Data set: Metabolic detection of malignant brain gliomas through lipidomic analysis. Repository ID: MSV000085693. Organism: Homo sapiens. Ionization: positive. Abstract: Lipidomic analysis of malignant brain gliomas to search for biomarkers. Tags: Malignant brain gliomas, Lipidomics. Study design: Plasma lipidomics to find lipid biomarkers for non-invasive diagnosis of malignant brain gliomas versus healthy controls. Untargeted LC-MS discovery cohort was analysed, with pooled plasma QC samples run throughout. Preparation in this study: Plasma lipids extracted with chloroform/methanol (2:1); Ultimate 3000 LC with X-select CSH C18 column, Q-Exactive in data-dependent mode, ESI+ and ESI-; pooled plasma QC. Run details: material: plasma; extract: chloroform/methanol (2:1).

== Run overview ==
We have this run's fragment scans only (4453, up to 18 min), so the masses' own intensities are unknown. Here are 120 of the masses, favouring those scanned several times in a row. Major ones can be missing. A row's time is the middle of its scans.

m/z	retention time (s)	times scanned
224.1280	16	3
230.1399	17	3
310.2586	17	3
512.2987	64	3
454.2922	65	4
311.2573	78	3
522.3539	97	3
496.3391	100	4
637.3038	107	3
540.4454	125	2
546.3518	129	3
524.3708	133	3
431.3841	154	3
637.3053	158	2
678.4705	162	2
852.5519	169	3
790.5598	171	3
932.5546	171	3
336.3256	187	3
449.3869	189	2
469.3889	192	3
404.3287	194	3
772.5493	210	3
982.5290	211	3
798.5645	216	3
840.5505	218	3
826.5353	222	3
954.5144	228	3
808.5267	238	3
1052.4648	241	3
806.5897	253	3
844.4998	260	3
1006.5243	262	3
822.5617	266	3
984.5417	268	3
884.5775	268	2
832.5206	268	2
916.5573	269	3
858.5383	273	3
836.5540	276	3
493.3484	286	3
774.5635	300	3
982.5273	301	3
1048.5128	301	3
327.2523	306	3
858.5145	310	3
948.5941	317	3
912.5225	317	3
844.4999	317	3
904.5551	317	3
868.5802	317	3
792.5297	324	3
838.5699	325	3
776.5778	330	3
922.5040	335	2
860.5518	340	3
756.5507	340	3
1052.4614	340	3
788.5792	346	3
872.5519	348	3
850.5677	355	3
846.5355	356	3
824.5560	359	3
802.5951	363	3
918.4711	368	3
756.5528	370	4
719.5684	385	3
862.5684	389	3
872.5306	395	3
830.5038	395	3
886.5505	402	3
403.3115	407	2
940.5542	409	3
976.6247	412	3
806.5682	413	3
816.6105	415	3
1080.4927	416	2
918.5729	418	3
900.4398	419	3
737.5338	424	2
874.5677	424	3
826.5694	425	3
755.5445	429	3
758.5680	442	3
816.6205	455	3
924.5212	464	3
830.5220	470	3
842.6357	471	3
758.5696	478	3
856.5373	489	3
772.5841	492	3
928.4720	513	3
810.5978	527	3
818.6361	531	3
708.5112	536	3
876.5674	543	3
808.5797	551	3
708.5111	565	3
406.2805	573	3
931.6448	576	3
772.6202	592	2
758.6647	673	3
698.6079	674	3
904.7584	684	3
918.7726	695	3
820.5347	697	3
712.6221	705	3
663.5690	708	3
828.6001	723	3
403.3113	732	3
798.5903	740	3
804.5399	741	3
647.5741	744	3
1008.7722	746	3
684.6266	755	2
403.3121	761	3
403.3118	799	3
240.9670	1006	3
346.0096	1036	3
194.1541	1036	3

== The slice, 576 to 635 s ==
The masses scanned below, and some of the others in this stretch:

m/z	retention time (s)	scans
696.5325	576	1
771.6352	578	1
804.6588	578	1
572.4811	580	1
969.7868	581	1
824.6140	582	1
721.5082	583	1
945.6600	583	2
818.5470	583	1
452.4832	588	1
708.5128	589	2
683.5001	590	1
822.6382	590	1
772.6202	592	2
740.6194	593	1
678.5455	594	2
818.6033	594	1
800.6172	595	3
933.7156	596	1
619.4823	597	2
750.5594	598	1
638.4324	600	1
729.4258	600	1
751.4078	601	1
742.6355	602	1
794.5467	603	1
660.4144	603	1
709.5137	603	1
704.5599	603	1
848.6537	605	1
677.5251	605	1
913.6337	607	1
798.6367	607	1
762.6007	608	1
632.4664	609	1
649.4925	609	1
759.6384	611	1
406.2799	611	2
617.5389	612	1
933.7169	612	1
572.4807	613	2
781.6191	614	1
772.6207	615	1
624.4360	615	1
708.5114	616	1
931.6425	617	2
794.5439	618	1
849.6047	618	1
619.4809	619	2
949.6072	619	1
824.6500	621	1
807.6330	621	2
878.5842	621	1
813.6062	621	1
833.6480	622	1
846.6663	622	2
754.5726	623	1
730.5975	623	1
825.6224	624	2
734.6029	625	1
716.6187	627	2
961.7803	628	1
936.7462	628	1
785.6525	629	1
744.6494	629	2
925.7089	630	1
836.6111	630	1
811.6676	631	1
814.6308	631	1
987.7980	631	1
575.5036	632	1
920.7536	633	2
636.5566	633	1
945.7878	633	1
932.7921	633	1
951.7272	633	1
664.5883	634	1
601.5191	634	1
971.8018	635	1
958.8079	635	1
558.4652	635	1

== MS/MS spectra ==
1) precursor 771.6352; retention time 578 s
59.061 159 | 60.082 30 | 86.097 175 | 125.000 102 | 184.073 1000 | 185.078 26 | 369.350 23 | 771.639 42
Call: sphingomyelin; SM 39:2;O2; C44H87N2O6P; [M+H]+.
Fragment ions:
  59.061 C2H7N2+
  86.097 C5H12N+
  125.000 C2H6O4P+
  771.639 C44H88N2O6P+ (precursor)

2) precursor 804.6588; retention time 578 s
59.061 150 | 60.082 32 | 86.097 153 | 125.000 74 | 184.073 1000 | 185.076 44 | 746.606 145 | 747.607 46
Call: Low-mass fragments fit 86.097 C5H12N+, 59.061 C2H7N2+.

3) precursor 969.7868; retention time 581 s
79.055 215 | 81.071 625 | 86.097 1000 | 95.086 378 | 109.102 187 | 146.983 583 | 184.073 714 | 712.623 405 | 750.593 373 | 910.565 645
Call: Low-mass fragments fit 109.102 C8H13+, 95.086 C7H11+, 86.097 C5H12N+, 81.071 C6H9+, 79.055 C6H7+.

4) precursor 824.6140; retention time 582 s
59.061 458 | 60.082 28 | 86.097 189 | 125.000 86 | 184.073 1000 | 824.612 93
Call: The ion is C47H87NO8P+.
Fragment ions:
  86.097 C5H12N+
  125.000 C2H6O4P+
  824.612 C47H87NO8P+ (precursor)

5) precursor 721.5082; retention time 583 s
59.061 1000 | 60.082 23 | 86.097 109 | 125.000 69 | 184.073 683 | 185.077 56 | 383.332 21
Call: Low-mass fragments fit 86.097 C5H12N+, 59.061 C2H7N2+.

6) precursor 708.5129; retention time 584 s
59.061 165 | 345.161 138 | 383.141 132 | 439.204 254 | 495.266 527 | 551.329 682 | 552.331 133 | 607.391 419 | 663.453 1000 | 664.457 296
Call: Low-mass fragments fit 59.061 C2H7N2+.

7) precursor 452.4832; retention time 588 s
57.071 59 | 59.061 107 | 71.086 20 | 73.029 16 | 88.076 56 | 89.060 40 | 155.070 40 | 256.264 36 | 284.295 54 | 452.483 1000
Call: Ion formula probably C30H62NO+.
Fragment ions:
  57.071 C4H9+
  71.086 C5H11+
  88.076 C4H10NO+
  256.264 C16H34NO+
  284.295 C18H38NO+
  452.483 C30H62NO+ (precursor)
Candidates for C30H61NO [M+H]+, with the chance of each:
  N-dodecyloctadecanamide, CCCCCCCCCCCCCCCCCC(=O)NCCCCCCCCCCCC (24%)
  N-dodecyl-16-methylheptadecanamide, CCCCCCCCCCCCNC(=O)CCCCCCCCCCCCCCC(C)C (11%)
  CCCCCCCCCCCCCCCCCCCCCCCC(=O)NCCCCCC (in silico) (3%)
  other (62%)

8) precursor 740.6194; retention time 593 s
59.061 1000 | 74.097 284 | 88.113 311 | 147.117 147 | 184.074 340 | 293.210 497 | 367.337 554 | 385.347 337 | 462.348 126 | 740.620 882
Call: Low-mass fragments fit 147.117 C11H15+, 88.113 C5H14N+, 74.097 C4H12N+, 59.061 C2H7N2+.

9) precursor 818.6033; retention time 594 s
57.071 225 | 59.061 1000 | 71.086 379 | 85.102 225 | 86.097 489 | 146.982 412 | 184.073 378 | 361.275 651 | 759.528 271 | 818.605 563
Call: Low-mass fragments fit 86.097 C5H12N+, 85.102 C6H13+, 71.086 C5H11+, 59.061 C2H7N2+, 57.071 C4H9+.

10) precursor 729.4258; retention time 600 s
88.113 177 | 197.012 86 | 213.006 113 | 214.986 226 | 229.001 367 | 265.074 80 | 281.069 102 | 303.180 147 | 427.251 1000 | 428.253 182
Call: Low-mass fragments fit 88.113 C5H14N+.

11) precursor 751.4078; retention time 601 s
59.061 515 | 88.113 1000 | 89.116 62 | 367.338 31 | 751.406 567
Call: Low-mass fragments fit 88.113 C5H14N+, 59.061 C2H7N2+.

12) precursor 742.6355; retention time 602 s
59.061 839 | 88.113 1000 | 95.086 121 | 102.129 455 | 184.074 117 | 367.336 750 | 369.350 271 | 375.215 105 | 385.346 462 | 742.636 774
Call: Low-mass fragments fit 102.129 C6H16N+, 95.086 C7H11+, 88.113 C5H14N+, 59.061 C2H7N2+.

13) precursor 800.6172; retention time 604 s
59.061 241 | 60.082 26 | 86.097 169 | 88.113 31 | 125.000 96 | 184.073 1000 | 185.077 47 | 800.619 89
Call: The ion is C45H87NO8P+.
Fragment ions:
  86.097 C5H12N+
  125.000 C2H6O4P+
  800.619 C45H87NO8P+ (precursor)

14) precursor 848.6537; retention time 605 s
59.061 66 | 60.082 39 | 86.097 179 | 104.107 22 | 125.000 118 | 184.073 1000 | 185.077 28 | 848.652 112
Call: ether phosphatidylcholine; PC O-42:6; C50H90NO7P; [M+H]+.
Fragment ions:
  86.097 C5H12N+
  125.000 C2H6O4P+
  848.652 C50H91NO7P+ (precursor)

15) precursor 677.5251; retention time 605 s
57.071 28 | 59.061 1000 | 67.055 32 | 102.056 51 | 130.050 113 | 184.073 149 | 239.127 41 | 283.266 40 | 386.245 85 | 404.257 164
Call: Low-mass fragments fit 130.050 C5H8NO3+, 102.056 C4H8NO2+, 59.061 C2H7N2+.

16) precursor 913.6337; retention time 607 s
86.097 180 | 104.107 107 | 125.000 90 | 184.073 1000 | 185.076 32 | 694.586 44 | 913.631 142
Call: Low-mass fragments fit 104.107 C5H14NO+, 86.097 C5H12N+.

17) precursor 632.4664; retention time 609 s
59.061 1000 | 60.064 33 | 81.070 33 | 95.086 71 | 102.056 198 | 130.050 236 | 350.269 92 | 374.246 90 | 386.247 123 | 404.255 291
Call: Low-mass fragments fit 130.050 C5H8NO3+, 102.056 C4H8NO2+, 95.086 C7H11+, 59.061 C2H7N2+. Formula candidates: C36H62N3O6+, score 0.09.

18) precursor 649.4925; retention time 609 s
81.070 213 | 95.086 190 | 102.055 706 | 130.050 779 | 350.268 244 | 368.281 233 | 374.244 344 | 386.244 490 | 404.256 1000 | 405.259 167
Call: Low-mass fragments fit 130.050 C5H8NO3+, 102.055 C4H8NO2+, 95.086 C7H11+, 81.070 C6H9+. Formula candidates: C34H70N2O7P+, score 0.19.

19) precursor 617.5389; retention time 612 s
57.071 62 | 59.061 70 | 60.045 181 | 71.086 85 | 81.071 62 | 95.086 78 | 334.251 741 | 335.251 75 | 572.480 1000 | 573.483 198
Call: Low-mass fragments fit 95.086 C7H11+, 81.071 C6H9+, 71.086 C5H11+, 60.045 C2H6NO+, 59.061 C2H7N2+, 57.071 C4H9+.

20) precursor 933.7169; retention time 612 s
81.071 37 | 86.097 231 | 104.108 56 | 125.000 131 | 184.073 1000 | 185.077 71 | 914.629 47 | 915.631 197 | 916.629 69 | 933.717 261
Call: Low-mass fragments fit 104.108 C5H14NO+, 86.097 C5H12N+.

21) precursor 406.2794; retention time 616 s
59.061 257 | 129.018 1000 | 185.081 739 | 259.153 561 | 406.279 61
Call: Tentatively CCCCCCOC(=O)C(O)(CC(=O)OCCCC)CC(=O)OCCCC or a related isomer (C20H36O7, [M+NH4]+).
Fragment ions:
  129.018 C5H5O4+
  185.081 C9H13O4+
  259.153 C13H23O5+
  406.279 C20H40NO7+ (precursor)
Candidates for C20H36O7 [M+NH4]+, with the chance of each:
  CCCCCCOC(=O)C(O)(CC(=O)OCCCC)CC(=O)OCCCC (5%)
  tributyl 2-ethoxypropane-1,2,3-tricarboxylate, CCCCOC(=O)CC(CC(=O)OCCCC)(OCC)C(=O)OCCCC (5%)
  other (90%)

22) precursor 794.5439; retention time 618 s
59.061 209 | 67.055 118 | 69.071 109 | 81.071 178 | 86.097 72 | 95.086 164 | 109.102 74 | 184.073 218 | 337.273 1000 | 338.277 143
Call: Low-mass fragments fit 109.102 C8H13+, 95.086 C7H11+, 86.097 C5H12N+, 81.071 C6H9+, 69.071 C5H9+, 67.055 C5H7+, 59.061 C2H7N2+.

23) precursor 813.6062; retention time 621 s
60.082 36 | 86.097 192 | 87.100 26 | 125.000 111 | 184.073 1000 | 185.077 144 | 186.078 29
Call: Ion formula probably C45H86N2O8P+. This ion alone may not settle the call.
Fragment ions:
  86.097 C5H12N+
  125.000 C2H6O4P+

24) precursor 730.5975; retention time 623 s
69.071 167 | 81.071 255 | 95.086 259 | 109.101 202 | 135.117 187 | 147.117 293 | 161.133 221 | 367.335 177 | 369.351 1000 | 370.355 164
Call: Formula candidates: C45H80NO6+, score 0.69. Top candidate: [M+NH4]+ of C45H76O6. If C45H80NO6+: fragments: 369.351 C27H45+, 367.335 C27H43+, 161.133 C12H17+, 147.117 C11H15+, 135.117 C10H15+, 109.101 C8H13+, 95.086 C7H11+, 81.071 C6H9+, 69.071 C5H9+.

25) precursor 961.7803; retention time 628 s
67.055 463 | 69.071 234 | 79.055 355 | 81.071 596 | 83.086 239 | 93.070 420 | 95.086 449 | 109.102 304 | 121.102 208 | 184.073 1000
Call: Low-mass fragments fit 121.102 C9H13+, 109.102 C8H13+, 95.086 C7H11+, 93.070 C7H9+, 83.086 C6H11+, 81.071 C6H9+, 79.055 C6H7+, 69.071 C5H9+, 67.055 C5H7+.

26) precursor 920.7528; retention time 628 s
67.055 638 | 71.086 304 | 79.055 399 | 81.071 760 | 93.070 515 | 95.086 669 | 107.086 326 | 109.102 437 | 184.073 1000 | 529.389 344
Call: Low-mass fragments fit 109.102 C8H13+, 107.086 C8H11+, 95.086 C7H11+, 93.070 C7H9+, 81.071 C6H9+, 79.055 C6H7+, 71.086 C5H11+, 67.055 C5H7+.

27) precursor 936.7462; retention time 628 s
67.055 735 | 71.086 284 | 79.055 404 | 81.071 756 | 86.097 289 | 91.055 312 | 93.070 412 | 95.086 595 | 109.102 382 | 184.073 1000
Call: Low-mass fragments fit 109.102 C8H13+, 95.086 C7H11+, 93.070 C7H9+, 91.055 C7H7+, 86.097 C5H12N+, 81.071 C6H9+, 79.055 C6H7+, 71.086 C5H11+, 67.055 C5H7+.

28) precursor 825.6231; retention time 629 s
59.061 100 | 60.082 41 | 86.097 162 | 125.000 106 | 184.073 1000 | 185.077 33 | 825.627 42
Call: Low-mass fragments fit 86.097 C5H12N+, 59.061 C2H7N2+.

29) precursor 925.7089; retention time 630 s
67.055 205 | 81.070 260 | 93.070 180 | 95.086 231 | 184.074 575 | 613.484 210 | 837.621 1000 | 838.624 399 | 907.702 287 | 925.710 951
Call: Losses from the precursor: H2O to 907.702. Low-mass fragments fit 95.086 C7H11+, 93.070 C7H9+, 81.070 C6H9+, 67.055 C5H7+.

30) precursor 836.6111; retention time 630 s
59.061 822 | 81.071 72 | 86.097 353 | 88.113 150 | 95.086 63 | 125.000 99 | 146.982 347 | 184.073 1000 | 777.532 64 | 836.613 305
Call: Ion formula probably C46H88NNaO8P+. A better scan would help confirm this.
Fragment ions:
  81.071 C6H9+
  86.097 C5H12N+
  88.113 C5H14N+
  95.086 C7H11+
  146.982 C2H5NaO4P+
  836.613 C46H88NNaO8P+ (precursor)

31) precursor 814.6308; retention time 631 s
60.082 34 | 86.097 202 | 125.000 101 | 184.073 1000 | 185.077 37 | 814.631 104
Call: Lipid: PC 38:2 (C46H88NO8P, [M+H]+).
Fragment ions:
  86.097 C5H12N+
  125.000 C2H6O4P+
  814.631 C46H89NO8P+ (precursor)

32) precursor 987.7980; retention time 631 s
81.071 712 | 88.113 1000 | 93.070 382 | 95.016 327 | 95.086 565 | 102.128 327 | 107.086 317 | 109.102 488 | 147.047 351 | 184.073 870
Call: Low-mass fragments fit 109.102 C8H13+, 107.086 C8H11+, 102.128 C6H16N+, 95.086 C7H11+, 93.070 C7H9+, 88.113 C5H14N+, 81.071 C6H9+.

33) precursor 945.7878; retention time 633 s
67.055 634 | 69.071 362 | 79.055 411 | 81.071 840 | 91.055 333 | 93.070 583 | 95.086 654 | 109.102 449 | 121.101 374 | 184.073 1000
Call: Low-mass fragments fit 121.101 C9H13+, 109.102 C8H13+, 95.086 C7H11+, 93.070 C7H9+, 91.055 C7H7+, 81.071 C6H9+, 79.055 C6H7+, 69.071 C5H9+, 67.055 C5H7+.

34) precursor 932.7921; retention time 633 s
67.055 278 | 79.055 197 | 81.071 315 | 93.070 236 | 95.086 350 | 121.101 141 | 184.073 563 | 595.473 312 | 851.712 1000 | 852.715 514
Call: Low-mass fragments fit 121.101 C9H13+, 95.086 C7H11+, 93.070 C7H9+, 81.071 C6H9+, 79.055 C6H7+, 67.055 C5H7+.

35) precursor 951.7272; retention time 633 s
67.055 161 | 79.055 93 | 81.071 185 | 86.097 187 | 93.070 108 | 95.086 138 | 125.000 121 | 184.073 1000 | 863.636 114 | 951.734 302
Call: Low-mass fragments fit 95.086 C7H11+, 93.070 C7H9+, 86.097 C5H12N+, 81.071 C6H9+, 79.055 C6H7+, 67.055 C5H7+.

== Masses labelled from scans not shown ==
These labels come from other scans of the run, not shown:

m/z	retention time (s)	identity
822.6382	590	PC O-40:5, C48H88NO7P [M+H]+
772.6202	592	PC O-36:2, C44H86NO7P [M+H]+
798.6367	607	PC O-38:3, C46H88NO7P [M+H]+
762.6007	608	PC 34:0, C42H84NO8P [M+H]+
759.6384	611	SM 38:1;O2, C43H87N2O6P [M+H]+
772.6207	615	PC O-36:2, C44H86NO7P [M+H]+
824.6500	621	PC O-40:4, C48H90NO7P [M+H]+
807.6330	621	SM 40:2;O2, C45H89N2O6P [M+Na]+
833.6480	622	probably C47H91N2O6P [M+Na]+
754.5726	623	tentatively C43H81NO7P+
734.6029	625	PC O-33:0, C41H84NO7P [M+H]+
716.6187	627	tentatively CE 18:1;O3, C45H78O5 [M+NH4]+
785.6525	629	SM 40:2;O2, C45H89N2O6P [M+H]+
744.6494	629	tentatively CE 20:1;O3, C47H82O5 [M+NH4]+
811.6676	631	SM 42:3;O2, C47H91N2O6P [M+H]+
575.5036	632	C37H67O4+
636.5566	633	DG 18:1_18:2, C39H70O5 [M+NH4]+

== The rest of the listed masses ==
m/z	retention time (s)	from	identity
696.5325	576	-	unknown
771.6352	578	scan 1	SM 39:2;O2, C44H87N2O6P [M+H]+
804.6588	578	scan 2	unknown
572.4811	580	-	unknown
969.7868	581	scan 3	unknown
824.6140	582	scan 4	C47H87NO8P+
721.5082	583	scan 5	unknown
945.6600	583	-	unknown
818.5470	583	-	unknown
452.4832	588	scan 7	tentatively C30H62NO+
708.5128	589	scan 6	unknown
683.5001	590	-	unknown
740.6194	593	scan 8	unknown
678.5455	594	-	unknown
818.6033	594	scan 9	unknown
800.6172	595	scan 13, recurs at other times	C45H87NO8P+ (perhaps background, or a peak's tail)
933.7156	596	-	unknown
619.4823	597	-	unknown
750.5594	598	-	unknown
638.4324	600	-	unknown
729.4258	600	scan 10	unknown
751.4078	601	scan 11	unknown
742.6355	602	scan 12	unknown
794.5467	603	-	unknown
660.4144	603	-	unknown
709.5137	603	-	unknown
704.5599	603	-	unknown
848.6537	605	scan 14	PC O-42:6, C50H90NO7P [M+H]+
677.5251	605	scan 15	unknown
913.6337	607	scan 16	unknown
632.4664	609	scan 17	unknown
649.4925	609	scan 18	unknown
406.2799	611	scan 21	tentatively CCCCCCOC(=O)C(O)(CC(=O)OCCCC)CC(=O)OCCCC or an isomer, C20H36O7 [M+NH4]+, usually a lab contaminant
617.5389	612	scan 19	unknown
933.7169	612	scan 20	unknown
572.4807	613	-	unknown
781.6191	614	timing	probably [M+Na]+ of the molecule that gives 759.6384 (SM 38:1;O2)
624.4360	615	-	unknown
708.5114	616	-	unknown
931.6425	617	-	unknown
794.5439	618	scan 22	unknown
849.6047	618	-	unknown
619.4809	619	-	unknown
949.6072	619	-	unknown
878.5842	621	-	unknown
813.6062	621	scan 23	tentatively C45H86N2O8P+
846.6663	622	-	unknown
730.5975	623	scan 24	unknown
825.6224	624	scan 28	unknown
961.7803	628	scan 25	unknown
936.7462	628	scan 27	unknown
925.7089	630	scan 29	unknown
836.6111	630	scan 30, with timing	probably [M+Na]+ of the molecule that gives 814.6308 (PC 38:2)
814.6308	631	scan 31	PC 38:2, C46H88NO8P [M+H]+
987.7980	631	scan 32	unknown
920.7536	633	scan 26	unknown
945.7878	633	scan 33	unknown
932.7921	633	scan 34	unknown
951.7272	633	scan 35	unknown
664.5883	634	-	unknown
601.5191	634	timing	probably [M+H-H2O]+ of the molecule that gives 636.5566 (DG 18:1_18:2)
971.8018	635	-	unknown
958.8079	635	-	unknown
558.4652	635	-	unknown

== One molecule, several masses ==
- At 611 s, 2 masses probably come from one molecule, SM 38:1;O2 (C43H87N2O6P): 759.6384 [M+H]+ and 781.6191 [M+Na]+.
- At 631 s, 2 masses probably come from one molecule, PC 38:2 (C46H88NO8P): 814.6308 [M+H]+ and 836.6111 [M+Na]+.
- At 633 s, 2 masses probably come from one molecule, DG 18:1_18:2 (C39H70O5): 636.5566 [M+NH4]+ and 601.5191 [M+H-H2O]+.